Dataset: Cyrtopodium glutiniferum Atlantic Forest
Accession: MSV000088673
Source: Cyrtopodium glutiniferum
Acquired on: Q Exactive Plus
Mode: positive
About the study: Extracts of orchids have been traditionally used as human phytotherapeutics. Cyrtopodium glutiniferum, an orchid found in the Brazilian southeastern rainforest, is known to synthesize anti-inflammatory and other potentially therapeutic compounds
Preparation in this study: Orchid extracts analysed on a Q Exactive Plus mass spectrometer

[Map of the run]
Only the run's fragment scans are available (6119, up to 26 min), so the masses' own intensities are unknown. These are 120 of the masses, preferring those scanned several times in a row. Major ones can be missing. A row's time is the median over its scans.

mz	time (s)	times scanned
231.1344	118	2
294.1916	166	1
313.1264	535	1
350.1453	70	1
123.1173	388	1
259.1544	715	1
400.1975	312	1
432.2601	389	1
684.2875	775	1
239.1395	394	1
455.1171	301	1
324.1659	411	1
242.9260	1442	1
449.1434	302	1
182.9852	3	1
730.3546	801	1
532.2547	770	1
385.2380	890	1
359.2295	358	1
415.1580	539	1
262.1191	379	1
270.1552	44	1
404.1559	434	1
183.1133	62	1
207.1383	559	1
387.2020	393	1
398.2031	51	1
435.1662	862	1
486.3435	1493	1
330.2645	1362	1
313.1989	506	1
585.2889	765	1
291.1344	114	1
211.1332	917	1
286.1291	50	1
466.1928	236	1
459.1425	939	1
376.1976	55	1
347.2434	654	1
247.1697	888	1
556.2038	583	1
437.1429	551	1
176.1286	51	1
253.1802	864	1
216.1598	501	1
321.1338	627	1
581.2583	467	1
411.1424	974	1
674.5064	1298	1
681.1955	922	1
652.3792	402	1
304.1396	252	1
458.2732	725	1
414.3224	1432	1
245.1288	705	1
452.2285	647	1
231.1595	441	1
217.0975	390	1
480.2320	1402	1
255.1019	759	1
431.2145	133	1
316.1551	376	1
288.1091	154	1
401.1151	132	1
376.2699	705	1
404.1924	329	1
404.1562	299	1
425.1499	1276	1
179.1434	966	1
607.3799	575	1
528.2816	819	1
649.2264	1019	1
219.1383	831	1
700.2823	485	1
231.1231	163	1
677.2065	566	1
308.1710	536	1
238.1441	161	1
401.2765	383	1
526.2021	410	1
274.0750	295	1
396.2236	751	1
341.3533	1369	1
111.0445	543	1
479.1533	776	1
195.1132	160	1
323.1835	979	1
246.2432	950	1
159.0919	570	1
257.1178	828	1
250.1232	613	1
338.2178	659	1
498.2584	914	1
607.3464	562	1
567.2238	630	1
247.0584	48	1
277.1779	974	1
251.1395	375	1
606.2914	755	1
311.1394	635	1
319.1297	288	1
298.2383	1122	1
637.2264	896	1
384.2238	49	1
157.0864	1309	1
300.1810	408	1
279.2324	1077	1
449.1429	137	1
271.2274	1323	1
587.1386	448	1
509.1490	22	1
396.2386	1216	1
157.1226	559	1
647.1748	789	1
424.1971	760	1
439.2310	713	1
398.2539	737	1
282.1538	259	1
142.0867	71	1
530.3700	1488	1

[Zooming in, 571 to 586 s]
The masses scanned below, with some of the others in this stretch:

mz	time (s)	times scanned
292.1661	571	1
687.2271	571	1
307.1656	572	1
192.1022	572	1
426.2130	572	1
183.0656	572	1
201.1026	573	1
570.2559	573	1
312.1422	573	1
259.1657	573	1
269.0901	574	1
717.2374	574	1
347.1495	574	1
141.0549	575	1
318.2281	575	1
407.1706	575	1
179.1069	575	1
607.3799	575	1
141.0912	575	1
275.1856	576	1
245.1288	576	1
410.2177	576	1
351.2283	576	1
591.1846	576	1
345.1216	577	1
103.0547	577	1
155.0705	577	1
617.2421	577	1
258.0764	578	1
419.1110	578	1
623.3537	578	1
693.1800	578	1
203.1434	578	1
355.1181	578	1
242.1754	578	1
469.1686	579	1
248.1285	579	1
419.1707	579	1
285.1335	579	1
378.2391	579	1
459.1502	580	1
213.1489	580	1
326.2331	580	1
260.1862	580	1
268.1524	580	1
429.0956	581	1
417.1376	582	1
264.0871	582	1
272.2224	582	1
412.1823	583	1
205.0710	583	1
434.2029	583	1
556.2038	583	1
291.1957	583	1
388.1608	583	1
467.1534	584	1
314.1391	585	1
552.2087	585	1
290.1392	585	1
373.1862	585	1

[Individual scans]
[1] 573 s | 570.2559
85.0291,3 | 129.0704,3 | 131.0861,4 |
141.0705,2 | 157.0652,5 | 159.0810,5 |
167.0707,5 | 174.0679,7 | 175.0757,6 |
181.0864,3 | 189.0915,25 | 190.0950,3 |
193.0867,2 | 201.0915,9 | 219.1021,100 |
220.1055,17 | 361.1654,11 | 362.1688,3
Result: [M+NH4]+ of C27H36O12; a weak lead is 5'-Methoxyisolariciresinol 3alpha-O-beta-glucopyranoside, COc1cc2c(cc1O)C(c1cc(OC)c(O)c(OC)c1)C(COC1OC(CO)C(O)C(O)C1O)C(CO)C2 or something close to it. Estimated probability 0.52. Likely class: Lignan glycosides.
Fragment ions:
219.1021: C13H15O3+
201.0915: C13H13O2+
189.0915: C12H13O2+
175.0757: C11H11O2+
167.0707: C9H11O3+
159.0810: C11H11O+
157.0652: C11H9O+
Ranked candidates for C27H36O12 [M+NH4]+:
5'-Methoxyisolariciresinol 3alpha-O-beta-glucopyranoside, COc1cc2c(cc1O)C(c1cc(OC)c(O)c(OC)c1)C(COC1OC(CO)C(O)C(O)C1O)C(CO)C2: 0.17
Lyoniside, COc1cc(C2c3c(cc(OC)c(O)c3OC)CC(CO)C2COC2OCC(O)C(O)C2O)cc(OC)c1O: 0.13
none of these: 0.70

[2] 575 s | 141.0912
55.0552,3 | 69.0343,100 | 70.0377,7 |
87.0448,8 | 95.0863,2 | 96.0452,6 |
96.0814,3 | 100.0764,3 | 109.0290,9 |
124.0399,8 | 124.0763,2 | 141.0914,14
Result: Composition C8H13O2+; not identified further. Estimated probability 1.00.
Fragment ions:
141.0914: C8H13O2+ (precursor)
87.0448: C4H7O2+ (C4H6 lost)
69.0343: C4H5O+ (C4H8O lost)

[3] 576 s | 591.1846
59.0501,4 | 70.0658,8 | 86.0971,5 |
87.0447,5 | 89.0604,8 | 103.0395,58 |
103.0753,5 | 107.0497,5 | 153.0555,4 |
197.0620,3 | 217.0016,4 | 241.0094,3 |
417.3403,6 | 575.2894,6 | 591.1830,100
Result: Elutes with scan 1, and the two masses fit one molecule, C27H36O12, as [M+NH4]+ there and [M+K]+ here. Without that clue: Low-mass fragments fit 153.0555 C8H9O3+, 107.0497 C7H7O+, 103.0395 C4H7O3+, 89.0604 C4H9O2+, 87.0447 C4H7O2+, 86.0971 C5H12N+, 70.0658 C4H8N+. Formula: undetermined. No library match.

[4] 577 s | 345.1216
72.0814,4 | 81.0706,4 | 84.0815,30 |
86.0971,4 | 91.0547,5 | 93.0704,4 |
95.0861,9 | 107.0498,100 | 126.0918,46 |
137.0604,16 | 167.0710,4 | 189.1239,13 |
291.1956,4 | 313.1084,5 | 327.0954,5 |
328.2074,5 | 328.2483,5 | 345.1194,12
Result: Ion formula probably C16H22KN2O4+. Another ion of the same compound would help confirm this. Estimated probability 0.63.
Fragment ions:
345.1194: C16H22KN2O4+ (precursor)
189.1239: C8H17N2O3+ (C8H5KO lost)
137.0604: C8H9O2+
126.0918: C7H12NO+
107.0498: C7H7O+
95.0861: C7H11+
93.0704: C7H9+
91.0547: C7H7+
86.0971: C5H12N+
84.0815: C5H10N+
81.0706: C6H9+

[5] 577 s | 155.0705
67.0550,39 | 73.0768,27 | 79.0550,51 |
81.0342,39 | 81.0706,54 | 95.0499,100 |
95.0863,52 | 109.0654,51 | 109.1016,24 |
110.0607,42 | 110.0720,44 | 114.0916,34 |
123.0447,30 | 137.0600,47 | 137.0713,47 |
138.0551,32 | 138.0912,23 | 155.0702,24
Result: Neutral losses: H2O to 137.0600, CH2O2 to 109.0654, C2H4O2 to 95.0499, C2H2O3 to 81.0706. Low-mass fragments fit 123.0447 C7H7O2+, 110.0720 C5H8N3+, 110.0607 C6H8NO+, 109.0654 C7H9O+, 95.0863 C7H11+, 95.0499 C6H7O+, 81.0706 C6H9+, 81.0342 C5H5O+, 79.0550 C6H7+, 73.0768 C3H9N2+, 67.0550 C5H7+. Often a marker: 110.0720 (histidine immonium); isomers are possible. Formula: undetermined. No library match.

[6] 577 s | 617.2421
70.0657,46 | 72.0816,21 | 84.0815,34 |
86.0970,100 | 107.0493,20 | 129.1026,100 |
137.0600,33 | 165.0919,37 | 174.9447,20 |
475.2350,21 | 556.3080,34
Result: Ion formula probably C31H38N4NaO6S+. Estimated probability 0.57.
Fragment ions:
475.2350: C25H32N4NaO4+ (C6H6O2S lost)
165.0919: C10H13O2+
137.0600: C8H9O2+
129.1026: C6H13N2O+
107.0493: C7H7O+
86.0970: C5H12N+
84.0815: C5H10N+
72.0816: C4H10N+
70.0657: C4H8N+

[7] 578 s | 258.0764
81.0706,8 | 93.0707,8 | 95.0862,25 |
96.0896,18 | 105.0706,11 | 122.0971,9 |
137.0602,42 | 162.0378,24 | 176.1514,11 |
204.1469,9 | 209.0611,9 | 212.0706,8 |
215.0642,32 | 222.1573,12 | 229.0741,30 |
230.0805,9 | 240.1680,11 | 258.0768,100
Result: Ion formula probably C14H12NO4+. A better scan would help confirm this.

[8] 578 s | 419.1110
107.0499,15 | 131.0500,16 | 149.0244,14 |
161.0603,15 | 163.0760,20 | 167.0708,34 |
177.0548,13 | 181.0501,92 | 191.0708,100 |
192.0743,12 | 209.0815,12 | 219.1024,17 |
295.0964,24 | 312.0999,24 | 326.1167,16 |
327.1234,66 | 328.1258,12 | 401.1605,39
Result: Low-mass fragments fit 107.0499 C7H7O+. Formula: undetermined. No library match.

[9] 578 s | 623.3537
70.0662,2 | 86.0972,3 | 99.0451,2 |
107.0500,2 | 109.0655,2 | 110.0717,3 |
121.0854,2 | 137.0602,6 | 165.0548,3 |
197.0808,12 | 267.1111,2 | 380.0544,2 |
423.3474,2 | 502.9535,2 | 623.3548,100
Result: C28H52KN6O7+; most likely C28H52N6O7 as [M+K]+. No structure assigned. Estimated probability 0.87. Likely class: Carboxylic acids and derivatives. Another ion of the same compound would help confirm this.
Fragment ions:
623.3548: C28H52KN6O7+ (precursor)
197.0808: C6H14KN4O+
137.0602: C8H9O2+
110.0717: C5H8N3+
109.0655: C7H9O+
107.0500: C7H7O+
99.0451: C5H7O2+
86.0972: C5H12N+
70.0662: C4H8N+

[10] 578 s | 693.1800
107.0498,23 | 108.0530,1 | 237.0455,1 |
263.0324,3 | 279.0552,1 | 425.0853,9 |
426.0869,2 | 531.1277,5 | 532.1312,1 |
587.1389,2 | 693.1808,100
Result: Neutral losses: C6H10O5 to 531.1277. Low-mass fragments fit 107.0498 C7H7O+. Formula: undetermined. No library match.

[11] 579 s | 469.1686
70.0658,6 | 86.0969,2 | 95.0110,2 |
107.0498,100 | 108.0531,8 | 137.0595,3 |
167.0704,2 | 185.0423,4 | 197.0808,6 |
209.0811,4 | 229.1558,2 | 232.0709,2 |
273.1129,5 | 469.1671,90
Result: Low-mass fragments fit 107.0498 C7H7O+, 70.0658 C4H8N+. Formula: undetermined. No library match.

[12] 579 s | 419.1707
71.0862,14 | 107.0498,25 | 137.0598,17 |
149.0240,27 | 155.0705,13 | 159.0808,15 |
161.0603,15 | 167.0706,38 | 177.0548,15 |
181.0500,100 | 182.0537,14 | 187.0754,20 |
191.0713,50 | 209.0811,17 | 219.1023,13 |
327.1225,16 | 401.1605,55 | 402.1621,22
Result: Neutral losses: H2O to 401.1605. Low-mass fragments fit 159.0808 C11H11O+, 107.0498 C7H7O+, 71.0862 C5H11+. Formula: undetermined. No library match.

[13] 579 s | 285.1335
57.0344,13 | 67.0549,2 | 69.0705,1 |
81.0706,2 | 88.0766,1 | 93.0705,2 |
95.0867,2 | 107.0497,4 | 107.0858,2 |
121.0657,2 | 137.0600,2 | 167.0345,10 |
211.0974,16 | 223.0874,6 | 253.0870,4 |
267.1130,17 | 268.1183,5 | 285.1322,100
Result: Low-mass fragments fit 121.0657 C8H9O+, 107.0858 C8H11+, 107.0497 C7H7O+, 93.0705 C7H9+, 88.0766 C4H10NO+, 81.0706 C6H9+, 69.0705 C5H9+, 67.0549 C5H7+. Formula: undetermined. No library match.

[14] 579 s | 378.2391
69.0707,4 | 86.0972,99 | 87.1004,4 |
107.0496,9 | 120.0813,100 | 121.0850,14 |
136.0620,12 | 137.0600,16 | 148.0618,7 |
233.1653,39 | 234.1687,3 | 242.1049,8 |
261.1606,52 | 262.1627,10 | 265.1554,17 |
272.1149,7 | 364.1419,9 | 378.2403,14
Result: [M+H]+ of C20H31N3O4; a weak lead is Ile-Phe-Val, CCC(C)C(N)C(=O)NC(Cc1ccccc1)C(=O)NC(C(=O)O)C(C)C or something close to it. Estimated probability 0.54.
Fragment ions:
378.2403: C20H32N3O4+ (precursor)
265.1554: C14H21N2O3+ (C6H11NO lost)
261.1606: C15H21N2O2+ (C5H11NO2 lost)
233.1653: C14H21N2O+ (C6H11NO3 lost)
148.0618: C5H10NO4+
137.0600: C8H9O2+
136.0620: C4H10NO4+
120.0813: C8H10N+
107.0496: C7H7O+
86.0972: C5H12N+

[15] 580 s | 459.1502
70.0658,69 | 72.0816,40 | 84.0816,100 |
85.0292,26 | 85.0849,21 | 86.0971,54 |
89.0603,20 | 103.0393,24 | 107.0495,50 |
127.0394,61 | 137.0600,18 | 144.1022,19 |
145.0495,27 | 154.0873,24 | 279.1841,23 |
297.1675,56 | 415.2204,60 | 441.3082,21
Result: Low-mass fragments fit 154.0873 C8H12NO2+, 127.0394 C6H7O3+, 107.0495 C7H7O+, 103.0393 C4H7O3+, 89.0603 C4H9O2+, 86.0971 C5H12N+, 85.0292 C4H5O2+, 84.0816 C5H10N+, 72.0816 C4H10N+, 70.0658 C4H8N+. Often a marker: 89.0603 (polyethylene glycol unit), 86.0971 (leucine or isoleucine immonium), 84.0816 (lysine or pipecolate immonium); isomers are possible. Formula: undetermined. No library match.

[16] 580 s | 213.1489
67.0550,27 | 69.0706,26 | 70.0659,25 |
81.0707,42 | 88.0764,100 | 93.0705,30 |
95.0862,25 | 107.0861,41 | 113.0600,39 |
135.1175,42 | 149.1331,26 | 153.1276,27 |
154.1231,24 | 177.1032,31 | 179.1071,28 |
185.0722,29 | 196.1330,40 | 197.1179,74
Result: Neutral losses: C2H4O2 to 153.1276, CH2O2 + H2O to 149.1331. Low-mass fragments fit 154.1231 C9H16NO+, 149.1331 C11H17+, 135.1175 C10H15+, 113.0600 C6H9O2+, 107.0861 C8H11+, 95.0862 C7H11+, 93.0705 C7H9+, 81.0707 C6H9+, 69.0706 C5H9+, 67.0550 C5H7+. Formula: undetermined. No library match.

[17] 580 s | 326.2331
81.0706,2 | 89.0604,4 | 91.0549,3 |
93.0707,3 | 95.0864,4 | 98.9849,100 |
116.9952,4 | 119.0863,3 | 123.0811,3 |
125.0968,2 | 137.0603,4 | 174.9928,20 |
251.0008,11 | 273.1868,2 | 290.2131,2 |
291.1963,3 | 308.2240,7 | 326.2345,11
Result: Composition C18H32NO4+; not identified further. Much of the strong signal is not assigned to this ion.

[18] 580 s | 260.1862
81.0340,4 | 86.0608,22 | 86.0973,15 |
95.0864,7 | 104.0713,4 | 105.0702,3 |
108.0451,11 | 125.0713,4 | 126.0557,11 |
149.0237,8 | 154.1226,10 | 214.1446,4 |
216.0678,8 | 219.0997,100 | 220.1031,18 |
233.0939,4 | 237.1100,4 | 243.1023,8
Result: Ion formula probably C13H26NO4+. Much of the strong signal is not assigned to this ion.

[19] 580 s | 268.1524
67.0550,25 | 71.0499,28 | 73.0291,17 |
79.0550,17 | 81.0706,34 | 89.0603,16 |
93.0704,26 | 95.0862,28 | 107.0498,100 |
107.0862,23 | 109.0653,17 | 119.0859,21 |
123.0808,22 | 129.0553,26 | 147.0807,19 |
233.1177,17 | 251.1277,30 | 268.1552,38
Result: Ion formula probably C12H23NNaO4+. Another ion of the same compound would help confirm this. Estimated probability 0.70.
Fragment ions:
268.1552: C12H23NNaO4+ (precursor)
251.1277: C12H20NaO4+ (NH3 lost)
147.0807: C10H11O+
129.0553: C6H9O3+ (C6H14NNaO lost)
123.0808: C8H11O+
119.0859: C9H11+
109.0653: C7H9O+
107.0862: C8H11+
107.0498: C7H7O+
95.0862: C7H11+ (C5H12NNaO4 lost)
93.0704: C7H9+
89.0603: C4H9O2+ (C8H14NNaO2 lost)
81.0706: C6H9+ (C6H14NNaO4 lost)
79.0550: C6H7+
73.0291: C3H5O2+ (C9H18NNaO2 lost)
71.0499: C4H7O+ (C8H16NNaO3 lost)
67.0550: C5H7+

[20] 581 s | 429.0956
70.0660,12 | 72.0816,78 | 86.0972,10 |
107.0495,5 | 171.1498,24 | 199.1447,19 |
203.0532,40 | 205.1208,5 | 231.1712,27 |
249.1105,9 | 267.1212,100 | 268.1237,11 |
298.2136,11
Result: Low-mass fragments fit 171.1498 C9H19N2O+, 107.0495 C7H7O+, 86.0972 C5H12N+, 72.0816 C4H10N+, 70.0660 C4H8N+. Formula: undetermined. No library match.

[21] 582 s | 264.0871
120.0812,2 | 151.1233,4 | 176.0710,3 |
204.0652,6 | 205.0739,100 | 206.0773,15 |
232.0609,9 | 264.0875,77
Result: Ion formula probably C13H14NO5+. Estimated probability 0.58.
Fragment ions:
264.0875: C13H14NO5+ (precursor)
232.0609: C12H10NO4+ (CH4O lost)
205.0739: C11H11NO3+•

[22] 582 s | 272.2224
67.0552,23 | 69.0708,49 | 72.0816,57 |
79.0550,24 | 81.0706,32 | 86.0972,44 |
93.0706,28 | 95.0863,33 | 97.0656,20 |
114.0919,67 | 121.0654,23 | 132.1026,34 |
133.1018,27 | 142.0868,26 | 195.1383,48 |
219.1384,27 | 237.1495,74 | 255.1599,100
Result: Ion formula probably C15H30NO3+. Another ion of the same compound would help confirm this. Estimated probability 0.69.
Fragment ions:
195.1383: C12H19O2+
142.0868: C7H12NO2+ (C8H18O lost)
133.1018: C10H13+
132.1026: C6H14NO2+ (C9H16O lost)
121.0654: C8H9O+
114.0919: C6H12NO+ (C9H18O2 lost)
97.0656: C6H9O+ (C9H21NO2 lost)
95.0863: C7H11+ (C8H19NO3 lost)
93.0706: C7H9+
86.0972: C5H12N+ (C10H18O3 lost)
81.0706: C6H9+ (C9H21NO3 lost)
79.0550: C6H7+
72.0816: C4H10N+
69.0708: C5H9+
67.0552: C5H7+

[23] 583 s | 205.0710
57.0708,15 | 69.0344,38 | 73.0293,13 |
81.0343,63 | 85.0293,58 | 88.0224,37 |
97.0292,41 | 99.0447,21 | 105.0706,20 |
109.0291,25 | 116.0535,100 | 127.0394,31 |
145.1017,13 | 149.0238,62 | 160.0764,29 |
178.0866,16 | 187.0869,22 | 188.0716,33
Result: Composition C8H13O6+; not identified further.

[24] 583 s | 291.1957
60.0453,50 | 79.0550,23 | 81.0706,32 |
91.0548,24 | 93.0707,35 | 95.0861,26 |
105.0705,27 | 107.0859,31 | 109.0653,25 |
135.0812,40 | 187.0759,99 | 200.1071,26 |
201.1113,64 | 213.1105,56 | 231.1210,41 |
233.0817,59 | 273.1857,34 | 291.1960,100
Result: Ion formula probably C18H27O3+.

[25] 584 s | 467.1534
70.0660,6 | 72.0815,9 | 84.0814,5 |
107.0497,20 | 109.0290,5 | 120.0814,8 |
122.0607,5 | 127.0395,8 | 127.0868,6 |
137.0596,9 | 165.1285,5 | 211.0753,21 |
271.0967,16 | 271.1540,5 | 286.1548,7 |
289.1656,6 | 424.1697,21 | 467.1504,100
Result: Low-mass fragments fit 165.1285 C11H17O+, 127.0868 C6H11N2O+, 127.0395 C6H7O3+, 122.0607 C7H8NO+, 120.0814 C8H10N+, 109.0290 C6H5O2+, 107.0497 C7H7O+, 84.0814 C5H10N+, 72.0815 C4H10N+, 70.0660 C4H8N+. Often a marker: 120.0814 (phenylalanine immonium), 84.0814 (lysine or pipecolate immonium), 70.0660 (proline immonium); isomers are possible. Formula: undetermined. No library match.

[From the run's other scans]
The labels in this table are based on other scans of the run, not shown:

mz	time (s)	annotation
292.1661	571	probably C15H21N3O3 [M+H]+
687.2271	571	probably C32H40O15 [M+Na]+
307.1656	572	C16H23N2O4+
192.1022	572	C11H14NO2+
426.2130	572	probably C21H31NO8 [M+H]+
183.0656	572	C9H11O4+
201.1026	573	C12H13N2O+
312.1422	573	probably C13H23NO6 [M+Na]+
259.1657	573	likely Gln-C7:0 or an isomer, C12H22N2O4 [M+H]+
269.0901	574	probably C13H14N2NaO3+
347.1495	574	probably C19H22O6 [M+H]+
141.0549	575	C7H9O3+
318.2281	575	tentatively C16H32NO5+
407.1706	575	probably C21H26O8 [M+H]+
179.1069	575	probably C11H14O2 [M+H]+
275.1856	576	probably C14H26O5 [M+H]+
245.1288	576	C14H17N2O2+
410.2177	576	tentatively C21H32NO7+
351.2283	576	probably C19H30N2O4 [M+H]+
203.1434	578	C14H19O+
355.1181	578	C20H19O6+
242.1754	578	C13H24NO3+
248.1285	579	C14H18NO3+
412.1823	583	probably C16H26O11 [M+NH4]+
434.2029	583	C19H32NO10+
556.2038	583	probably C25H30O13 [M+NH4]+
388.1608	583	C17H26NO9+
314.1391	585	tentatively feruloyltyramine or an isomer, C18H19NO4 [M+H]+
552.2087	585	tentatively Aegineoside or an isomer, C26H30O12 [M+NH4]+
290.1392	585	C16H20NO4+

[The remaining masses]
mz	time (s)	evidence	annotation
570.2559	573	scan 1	tentatively 5'-Methoxyisolariciresinol 3alpha-O-beta-glucopyranoside or an isomer, C27H36O12 [M+NH4]+
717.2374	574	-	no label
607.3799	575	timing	probably [M+Na]+ of the molecule that gives 623.3537 (C28H52N6O7)
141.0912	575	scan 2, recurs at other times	C8H13O2+ (perhaps background, or a peak's tail)
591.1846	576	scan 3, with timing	probably [M+K]+ of the molecule that gives 570.2559 (C27H36O12)
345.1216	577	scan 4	tentatively C16H22KN2O4+
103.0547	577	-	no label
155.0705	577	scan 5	no label
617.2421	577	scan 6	tentatively C31H38N4NaO6S+
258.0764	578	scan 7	tentatively C14H12NO4+
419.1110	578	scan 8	no label
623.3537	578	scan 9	probably C28H52N6O7 [M+K]+
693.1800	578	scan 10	no label
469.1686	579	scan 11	no label
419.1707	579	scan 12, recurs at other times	no label (perhaps background, or a peak's tail)
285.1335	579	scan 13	no label
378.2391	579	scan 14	tentatively Ile-Phe-Val or an isomer, C20H31N3O4 [M+H]+
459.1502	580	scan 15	no label
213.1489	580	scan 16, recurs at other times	no label (perhaps background, or a peak's tail)
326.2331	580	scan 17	probably C18H32NO4+ (the spectrum may be mixed)
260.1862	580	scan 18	tentatively C13H26NO4+ (the spectrum may be mixed)
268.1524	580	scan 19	tentatively C12H23NNaO4+
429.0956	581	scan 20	no label
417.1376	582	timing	probably [M+Na]+ of the molecule that gives 412.1823 (C16H26O11)
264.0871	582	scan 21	tentatively C13H14NO5+
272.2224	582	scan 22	tentatively C15H30NO3+
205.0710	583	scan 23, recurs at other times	probably C8H13O6+ (perhaps background, or a peak's tail)
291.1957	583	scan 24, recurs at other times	tentatively C18H27O3+ (perhaps background, or a peak's tail)
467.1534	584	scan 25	no label
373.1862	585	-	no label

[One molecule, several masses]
- At 573 s, 2 masses probably come from one molecule, tentatively 5'-Methoxyisolariciresinol 3alpha-O-beta-glucopyranoside or an isomer (C27H36O12): 570.2559 [M+NH4]+ and 591.1846 [M+K]+.
- At 578 s, 2 masses probably come from one molecule, C28H52N6O7: 623.3537 [M+K]+ and 607.3799 [M+Na]+.
- At 583 s, 2 masses probably come from one molecule, C16H26O11: 412.1823 [M+NH4]+ and 417.1376 [M+Na]+.